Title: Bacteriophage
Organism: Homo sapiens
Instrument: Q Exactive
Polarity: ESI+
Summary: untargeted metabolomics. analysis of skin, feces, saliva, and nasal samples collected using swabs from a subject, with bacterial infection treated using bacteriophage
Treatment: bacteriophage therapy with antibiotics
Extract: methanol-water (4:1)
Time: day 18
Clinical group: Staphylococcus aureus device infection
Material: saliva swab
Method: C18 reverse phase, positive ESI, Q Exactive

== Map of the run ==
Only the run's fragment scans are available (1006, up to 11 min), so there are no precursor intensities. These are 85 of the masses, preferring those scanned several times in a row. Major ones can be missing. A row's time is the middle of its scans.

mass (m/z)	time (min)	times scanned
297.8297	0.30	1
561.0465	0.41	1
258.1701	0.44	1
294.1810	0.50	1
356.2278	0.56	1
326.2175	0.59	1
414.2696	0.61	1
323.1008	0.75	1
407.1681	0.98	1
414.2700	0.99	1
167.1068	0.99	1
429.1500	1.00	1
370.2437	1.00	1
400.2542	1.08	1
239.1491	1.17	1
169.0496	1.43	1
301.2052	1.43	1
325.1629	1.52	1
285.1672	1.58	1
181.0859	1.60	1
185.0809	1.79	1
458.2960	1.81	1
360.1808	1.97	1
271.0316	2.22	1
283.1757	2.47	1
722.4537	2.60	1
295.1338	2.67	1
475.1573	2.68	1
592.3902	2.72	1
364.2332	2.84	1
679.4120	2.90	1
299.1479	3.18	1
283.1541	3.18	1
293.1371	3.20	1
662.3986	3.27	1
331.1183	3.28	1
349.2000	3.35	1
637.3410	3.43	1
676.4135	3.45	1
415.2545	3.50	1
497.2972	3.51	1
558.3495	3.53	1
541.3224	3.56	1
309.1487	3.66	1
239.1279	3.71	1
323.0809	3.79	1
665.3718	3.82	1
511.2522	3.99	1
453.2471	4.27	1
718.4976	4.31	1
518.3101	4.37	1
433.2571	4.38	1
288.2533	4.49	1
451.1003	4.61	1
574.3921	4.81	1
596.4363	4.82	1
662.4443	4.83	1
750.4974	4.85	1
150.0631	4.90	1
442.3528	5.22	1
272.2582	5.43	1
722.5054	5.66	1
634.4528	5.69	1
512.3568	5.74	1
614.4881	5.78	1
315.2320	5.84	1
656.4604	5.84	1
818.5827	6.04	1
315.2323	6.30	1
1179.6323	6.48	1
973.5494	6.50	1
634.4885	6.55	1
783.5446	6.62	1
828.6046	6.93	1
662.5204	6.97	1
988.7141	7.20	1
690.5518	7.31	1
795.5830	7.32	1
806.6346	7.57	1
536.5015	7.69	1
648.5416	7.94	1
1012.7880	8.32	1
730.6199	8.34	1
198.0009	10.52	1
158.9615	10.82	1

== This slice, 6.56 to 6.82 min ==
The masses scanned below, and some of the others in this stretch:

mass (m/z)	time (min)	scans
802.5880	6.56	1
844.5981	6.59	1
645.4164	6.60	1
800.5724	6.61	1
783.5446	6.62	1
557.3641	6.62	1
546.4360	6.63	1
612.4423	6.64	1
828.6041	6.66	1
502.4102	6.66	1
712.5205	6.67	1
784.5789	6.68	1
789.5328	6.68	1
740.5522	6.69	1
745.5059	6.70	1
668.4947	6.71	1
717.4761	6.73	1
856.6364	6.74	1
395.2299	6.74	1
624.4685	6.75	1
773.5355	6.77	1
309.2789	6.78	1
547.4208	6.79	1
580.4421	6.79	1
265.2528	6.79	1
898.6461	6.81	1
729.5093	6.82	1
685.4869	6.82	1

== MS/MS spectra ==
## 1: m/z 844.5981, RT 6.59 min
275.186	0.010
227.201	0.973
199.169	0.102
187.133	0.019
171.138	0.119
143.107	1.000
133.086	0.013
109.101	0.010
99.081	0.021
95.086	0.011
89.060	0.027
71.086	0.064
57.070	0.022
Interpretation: Tentatively CCCCCCCCCCCC(=O)OCCOCCOCCOCCOCCOCCOCCOCCOCCOCCOCCOCCOC(=O)CCCCC or a related isomer (C42H82O15, [M+NH4]+).
Peak formulas, by exact mass: 71.086 C5H11+; 143.107 C8H15O2+; 171.138 C10H19O2+; 199.169 C12H23O2+; 227.201 C14H27O2+

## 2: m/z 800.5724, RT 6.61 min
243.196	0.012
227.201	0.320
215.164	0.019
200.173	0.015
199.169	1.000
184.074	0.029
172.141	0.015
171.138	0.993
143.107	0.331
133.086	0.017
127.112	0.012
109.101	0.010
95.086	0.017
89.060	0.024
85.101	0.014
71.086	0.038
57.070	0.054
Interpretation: C40H82NO14+; most likely C40H78O14 as [M+NH4]+. No structure assigned.
Peak formulas, by exact mass: 57.070 C4H9+; 143.107 C8H15O2+; 171.138 C10H19O2+; 199.169 C12H23O2+; 227.201 C14H27O2+
Chance of each structure for C40H78O14 [M+NH4]+: CCCCCCCCCC(=O)OCCOCCOCCOCCOCCOCCOCCOCCOCCOCCOCCOC(=O)CCCCCCC (47%); CCCCCCCCCCCC(=O)OCCOCCOCCOCCOCCOCCOCCOCCOCCOCCOCCOC(=O)CCCCC (18%); CCCCCCCCCC(=O)OCCOCCOCCOCCOCCOCCOCCOCCOCCOCCOCCOC(=O)C(CC)CCCC (8%); none of these (27%)

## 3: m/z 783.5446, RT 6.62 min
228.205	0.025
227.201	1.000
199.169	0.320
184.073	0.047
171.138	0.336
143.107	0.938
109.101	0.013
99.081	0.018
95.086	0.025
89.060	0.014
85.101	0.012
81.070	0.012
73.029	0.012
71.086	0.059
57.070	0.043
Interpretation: Elutes with scan 2, and the two masses fit one molecule, C40H78O14, as [M+NH4]+ there and [M+H]+ here. Going by this scan only: Fragments with one fitting formula: 171.138 C10H19O2+, 143.107 C8H15O2+, 71.086 C5H11+.

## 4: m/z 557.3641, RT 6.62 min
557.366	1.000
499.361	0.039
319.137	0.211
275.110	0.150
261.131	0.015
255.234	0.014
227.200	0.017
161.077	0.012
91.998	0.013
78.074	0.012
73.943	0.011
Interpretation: [M+Na]+ of C28H54O9; probably CCCCCCCCCCCCCCCC(=O)OCCOCCOCCOCCOCCOCC(=O)O or a near isomer.
Peak formulas, by exact mass: 227.200 C14H27O2+; 261.131 C10H22NaO6+; 275.110 C10H20NaO7+; 319.137 C12H24NaO8+; 499.361 C26H52NaO7+ loss of C2H2O2; 557.366 C28H54NaO9+ precursor

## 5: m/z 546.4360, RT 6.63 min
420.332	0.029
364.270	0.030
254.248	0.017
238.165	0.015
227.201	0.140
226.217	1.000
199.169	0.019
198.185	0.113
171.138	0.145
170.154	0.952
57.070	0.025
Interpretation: Tentative composition C30H60NO7+. Another ion of the same compound would help confirm this.
Peak formulas, by exact mass: 170.154 C10H20NO+; 171.138 C10H19O2+; 198.185 C12H24NO+; 226.217 C14H28NO+; 227.201 C14H27O2+

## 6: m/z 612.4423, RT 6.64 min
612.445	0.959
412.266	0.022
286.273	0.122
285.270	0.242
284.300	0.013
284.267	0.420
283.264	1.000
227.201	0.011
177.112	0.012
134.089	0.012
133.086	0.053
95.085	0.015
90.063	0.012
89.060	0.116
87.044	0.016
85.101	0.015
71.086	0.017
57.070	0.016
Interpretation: Fragments with one fitting formula: 133.086 C6H13O3+, 89.060 C4H9O2+.

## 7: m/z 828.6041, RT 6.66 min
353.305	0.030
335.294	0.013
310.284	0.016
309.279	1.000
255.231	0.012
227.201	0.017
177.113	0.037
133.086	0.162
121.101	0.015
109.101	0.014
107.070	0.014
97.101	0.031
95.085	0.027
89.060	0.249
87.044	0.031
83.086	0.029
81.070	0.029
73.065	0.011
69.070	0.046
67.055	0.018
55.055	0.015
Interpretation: Tentatively CCCCCCCCC=CCCCCCCCC(=O)OCCOCCOCCOCCOCCOCCOCCOCCOCCOCCOCCOCCO or a related isomer (C42H82O14, [M+NH4]+).
Peak formulas, by exact mass: 69.070 C5H9+; 89.060 C4H9O2+; 133.086 C6H13O3+; 309.279 C20H37O2+

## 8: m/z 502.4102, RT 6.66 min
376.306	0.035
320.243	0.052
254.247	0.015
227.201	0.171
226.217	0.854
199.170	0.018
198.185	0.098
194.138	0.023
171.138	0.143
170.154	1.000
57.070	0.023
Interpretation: Tentative composition C28H56NO6+.
Peak formulas, by exact mass: 170.154 C10H20NO+; 171.138 C10H19O2+; 198.185 C12H24NO+; 226.217 C14H28NO+; 227.201 C14H27O2+; 320.243 C16H34NO5+

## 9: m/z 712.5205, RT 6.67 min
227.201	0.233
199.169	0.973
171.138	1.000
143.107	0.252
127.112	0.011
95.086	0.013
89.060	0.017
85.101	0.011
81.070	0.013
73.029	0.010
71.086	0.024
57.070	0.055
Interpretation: Tentatively CCCCCCCCCC(=O)OCCOCCOCCOCCOCCOCCOCCOCCOCCOC(=O)CCCCCCC (C36H70O12, [M+NH4]+).
Peak formulas, by exact mass: 57.070 C4H9+; 143.107 C8H15O2+; 171.138 C10H19O2+; 199.169 C12H23O2+; 227.201 C14H27O2+
Chance of each structure for C36H70O12 [M+NH4]+: CCCCCCCCCC(=O)OCCOCCOCCOCCOCCOCCOCCOCCOCCOC(=O)CCCCCCC (67%); CCCCCCCCCC(=O)OCCOCCOCCOCCOCCOCCOCCOCCOCCOC(=O)C(CC)CCCC (14%); CCCCCCCCCCCC(=O)OCCOCCOCCOCCOCCOCCOCCOCCOCCOC(=O)CCCCC (3%); none of these (16%)

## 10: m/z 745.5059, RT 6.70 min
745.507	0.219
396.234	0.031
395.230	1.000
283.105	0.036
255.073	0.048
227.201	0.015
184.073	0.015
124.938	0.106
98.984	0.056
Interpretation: The ion is C38H74NaO12+. Another ion of the same compound would help confirm this.

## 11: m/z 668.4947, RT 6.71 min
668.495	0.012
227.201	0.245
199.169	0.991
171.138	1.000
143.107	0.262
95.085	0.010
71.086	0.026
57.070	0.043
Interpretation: Tentatively CCCCCCCCCC(=O)OCCOCCOCCOCCOCCOCCOCCOCCOC(=O)CCCCCCC (C34H66O11, [M+NH4]+).
Peak formulas, by exact mass: 57.070 C4H9+; 143.107 C8H15O2+; 171.138 C10H19O2+; 199.169 C12H23O2+; 227.201 C14H27O2+; 668.495 C34H70NO11+ precursor
Chance of each structure for C34H66O11 [M+NH4]+: CCCCCCCCCC(=O)OCCOCCOCCOCCOCCOCCOCCOCCOC(=O)CCCCCCC (52%); CCCCCCCCCC(=O)OCCOCCOCCOCCOCCOCCOCCOCCOC(=O)C(CC)CCCC (18%); none of these (30%)

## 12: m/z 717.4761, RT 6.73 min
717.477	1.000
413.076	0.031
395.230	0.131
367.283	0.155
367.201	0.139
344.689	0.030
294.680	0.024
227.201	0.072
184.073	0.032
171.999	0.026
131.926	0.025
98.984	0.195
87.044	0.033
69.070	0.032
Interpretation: Elutes with scan 9, and together they fit one molecule, C36H70O12, as [M+NH4]+ there and [M+Na]+ here. Tentatively CCCCCCCCCC(=O)OCCOCCOCCOCCOCCOCCOCCOCCOCCOC(=O)CCCCCCC (C36H70O12, [M+Na]+). Another ion of the same compound would help confirm this.
Peak formulas, by exact mass: 69.070 C5H9+; 87.044 C4H7O2+; 227.201 C14H27O2+; 367.283 C20H40NaO4+; 395.230 C18H35O9+; 717.477 C36H70NaO12+ precursor

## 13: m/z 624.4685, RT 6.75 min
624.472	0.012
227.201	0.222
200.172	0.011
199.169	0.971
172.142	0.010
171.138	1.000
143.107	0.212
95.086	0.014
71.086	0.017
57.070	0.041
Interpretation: Tentatively CCCCCCCCCC(=O)OCCOCCOCCOCCOCCOCCOCCOC(=O)CCCCCCC (C32H62O10, [M+NH4]+). Class: Fatty Acyls.
Peak formulas, by exact mass: 57.070 C4H9+; 143.107 C8H15O2+; 171.138 C10H19O2+; 199.169 C12H23O2+; 227.201 C14H27O2+; 624.472 C32H66NO10+ precursor
Chance of each structure for C32H62O10 [M+NH4]+: CCCCCCCCCC(=O)OCCOCCOCCOCCOCCOCCOCCOC(=O)CCCCCCC (53%); CCCCCCCCCC(=O)OCCOCCOCCOCCOCCOCCOCCOC(=O)C(CC)CCCC (15%); none of these (32%)

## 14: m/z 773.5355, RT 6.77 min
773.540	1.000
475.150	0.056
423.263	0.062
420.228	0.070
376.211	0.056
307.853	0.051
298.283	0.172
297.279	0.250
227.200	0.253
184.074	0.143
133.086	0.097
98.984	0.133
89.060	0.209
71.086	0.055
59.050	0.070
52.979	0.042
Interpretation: Fragments with one fitting formula: 133.086 C6H13O3+, 89.060 C4H9O2+, 71.086 C5H11+, 59.050 C3H7O+. Commonly read as 133.086 (polyethylene glycol unit), 89.060 (polyethylene glycol unit), though other structures fit.

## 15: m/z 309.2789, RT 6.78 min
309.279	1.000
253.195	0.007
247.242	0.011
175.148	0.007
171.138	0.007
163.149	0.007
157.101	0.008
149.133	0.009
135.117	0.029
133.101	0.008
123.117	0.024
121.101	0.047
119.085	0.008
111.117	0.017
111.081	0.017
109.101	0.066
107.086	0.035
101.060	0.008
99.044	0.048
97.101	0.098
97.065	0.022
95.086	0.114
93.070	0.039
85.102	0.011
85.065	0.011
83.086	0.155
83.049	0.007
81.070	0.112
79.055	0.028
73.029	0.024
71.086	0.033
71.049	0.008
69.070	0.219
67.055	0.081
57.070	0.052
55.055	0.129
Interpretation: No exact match. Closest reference: FA 16:1 ([M+H]+ 255.2319), shifted by +54.0470 (+C4H6). Likely C20H36O2, observed as [M+H]+.
Peak formulas, by exact mass: 55.055 C4H7+; 57.070 C4H9+; 67.055 C5H7+; 69.070 C5H9+; 71.049 C4H7O+; 71.086 C5H11+; 79.055 C6H7+; 81.070 C6H9+; 83.049 C5H7O+; 83.086 C6H11+; 85.065 C5H9O+; 85.102 C6H13+; 93.070 C7H9+; 95.086 C7H11+; 97.065 C6H9O+; 97.101 C7H13+; 107.086 C8H11+; 109.101 C8H13+; 111.081 C7H11O+; 111.117 C8H15+; 121.101 C9H13+; 123.117 C9H15+; 133.101 C10H13+; 135.117 C10H15+; 149.133 C11H17+; 163.149 C12H19+; 309.279 C20H37O2+ precursor

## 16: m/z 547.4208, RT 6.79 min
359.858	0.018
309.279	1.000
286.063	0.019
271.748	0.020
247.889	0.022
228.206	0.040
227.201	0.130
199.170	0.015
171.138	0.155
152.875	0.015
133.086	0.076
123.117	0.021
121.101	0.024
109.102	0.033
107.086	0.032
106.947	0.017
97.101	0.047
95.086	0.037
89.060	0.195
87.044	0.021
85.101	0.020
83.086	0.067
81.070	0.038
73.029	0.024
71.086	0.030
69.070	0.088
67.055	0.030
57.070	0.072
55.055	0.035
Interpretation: Tentatively CCCCCCCCC=CCCCCCCCC(=O)OCCOCCOCCOCCOCCOCCO or a related isomer (C30H58O8, [M+H]+).
Peak formulas, by exact mass: 57.070 C4H9+; 69.070 C5H9+; 83.086 C6H11+; 97.101 C7H13+; 171.138 C10H19O2+; 227.201 C14H27O2+; 309.279 C20H37O2+

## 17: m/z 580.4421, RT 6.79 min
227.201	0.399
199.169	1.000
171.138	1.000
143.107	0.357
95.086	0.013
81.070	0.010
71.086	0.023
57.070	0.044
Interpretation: [M+NH4]+ of C30H58O9, probably CCCCCCCCCC(=O)OCCOCCOCCOCCOCCOCCOC(=O)CCCCCCC.
Peak formulas, by exact mass: 57.070 C4H9+ (piece *CCCC); 143.107 C8H15O2+ (piece *OC(=O)CCCCCCC); 171.138 C10H19O2+; 199.169 C12H23O2+ (piece *CCOC(=O)CCCCCCCCC); 227.201 C14H27O2+
Chance of each structure for C30H58O9 [M+NH4]+: CCCCCCCCCC(=O)OCCOCCOCCOCCOCCOCCOC(=O)CCCCCCC (74%); CCCCCCCCCC(=O)OCCOCCOCCOCCOCCOCCOC(=O)C(CC)CCCC (6%); none of these (20%)

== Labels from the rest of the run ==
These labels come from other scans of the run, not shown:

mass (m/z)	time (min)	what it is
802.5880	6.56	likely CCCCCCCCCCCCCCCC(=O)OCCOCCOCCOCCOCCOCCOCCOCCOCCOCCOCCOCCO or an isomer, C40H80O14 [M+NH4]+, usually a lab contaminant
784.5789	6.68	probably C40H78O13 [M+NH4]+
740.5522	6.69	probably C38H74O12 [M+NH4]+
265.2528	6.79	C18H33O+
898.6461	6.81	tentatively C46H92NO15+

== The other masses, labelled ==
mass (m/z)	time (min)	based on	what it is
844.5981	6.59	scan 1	tentatively CCCCCCCCCCCC(=O)OCCOCCOCCOCCOCCOCCOCCOCCOCCOCCOCCOCCOC(=O)CCCCC or an isomer, C42H82O15 [M+NH4]+, usually a lab contaminant
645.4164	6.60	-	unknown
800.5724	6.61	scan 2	probably C40H78O14 [M+NH4]+
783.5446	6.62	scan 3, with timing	probably [M+H]+ of the molecule that gives 800.5724 (C40H78O14)
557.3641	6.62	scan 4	likely CCCCCCCCCCCCCCCC(=O)OCCOCCOCCOCCOCCOCC(=O)O or an isomer, C28H54O9 [M+Na]+, usually a lab contaminant
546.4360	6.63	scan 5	tentatively C30H60NO7+
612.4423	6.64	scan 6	unknown
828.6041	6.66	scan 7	tentatively CCCCCCCCC=CCCCCCCCC(=O)OCCOCCOCCOCCOCCOCCOCCOCCOCCOCCOCCOCCO or an isomer, C42H82O14 [M+NH4]+, usually a lab contaminant
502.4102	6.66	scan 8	tentatively C28H56NO6+
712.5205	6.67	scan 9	tentatively CCCCCCCCCC(=O)OCCOCCOCCOCCOCCOCCOCCOCCOCCOC(=O)CCCCCCC, C36H70O12 [M+NH4]+, usually a lab contaminant
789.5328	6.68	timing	probably [M+Na]+ of the molecule that gives 784.5789 (C40H78O13)
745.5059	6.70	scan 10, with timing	probably [M+Na]+ of the molecule that gives 740.5522 (C38H74O12)
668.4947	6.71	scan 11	tentatively CCCCCCCCCC(=O)OCCOCCOCCOCCOCCOCCOCCOCCOC(=O)CCCCCCC, C34H66O11 [M+NH4]+, usually a lab contaminant
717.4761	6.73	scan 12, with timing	probably [M+Na]+ of the molecule that gives 712.5205 (C36H70O12), usually a lab contaminant
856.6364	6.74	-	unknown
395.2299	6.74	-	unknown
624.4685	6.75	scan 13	tentatively CCCCCCCCCC(=O)OCCOCCOCCOCCOCCOCCOCCOC(=O)CCCCCCC, C32H62O10 [M+NH4]+, usually a lab contaminant
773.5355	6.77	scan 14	unknown
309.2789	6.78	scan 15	probably C20H36O2 [M+H]+
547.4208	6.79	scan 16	tentatively CCCCCCCCC=CCCCCCCCC(=O)OCCOCCOCCOCCOCCOCCO or an isomer, C30H58O8 [M+H]+, usually a lab contaminant
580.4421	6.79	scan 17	likely CCCCCCCCCC(=O)OCCOCCOCCOCCOCCOCCOC(=O)CCCCCCC, C30H58O9 [M+NH4]+, usually a lab contaminant
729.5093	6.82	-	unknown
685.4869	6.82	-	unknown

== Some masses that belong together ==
- At 6.61 min, 2 masses probably come from one molecule, C40H78O14: 800.5724 [M+NH4]+ and 783.5446 [M+H]+.
- At 6.67 min, 2 masses probably come from one molecule, tentatively CCCCCCCCCC(=O)OCCOCCOCCOCCOCCOCCOCCOCCOCCOC(=O)CCCCCCC (C36H70O12), usually a lab contaminant: 712.5205 [M+NH4]+ and 717.4761 [M+Na]+.
- At 6.68 min, 2 masses probably come from one molecule, C40H78O13: 784.5789 [M+NH4]+ and 789.5328 [M+Na]+.
- At 6.69 min, 2 masses probably come from one molecule, C38H74O12: 740.5522 [M+NH4]+ and 745.5059 [M+Na]+.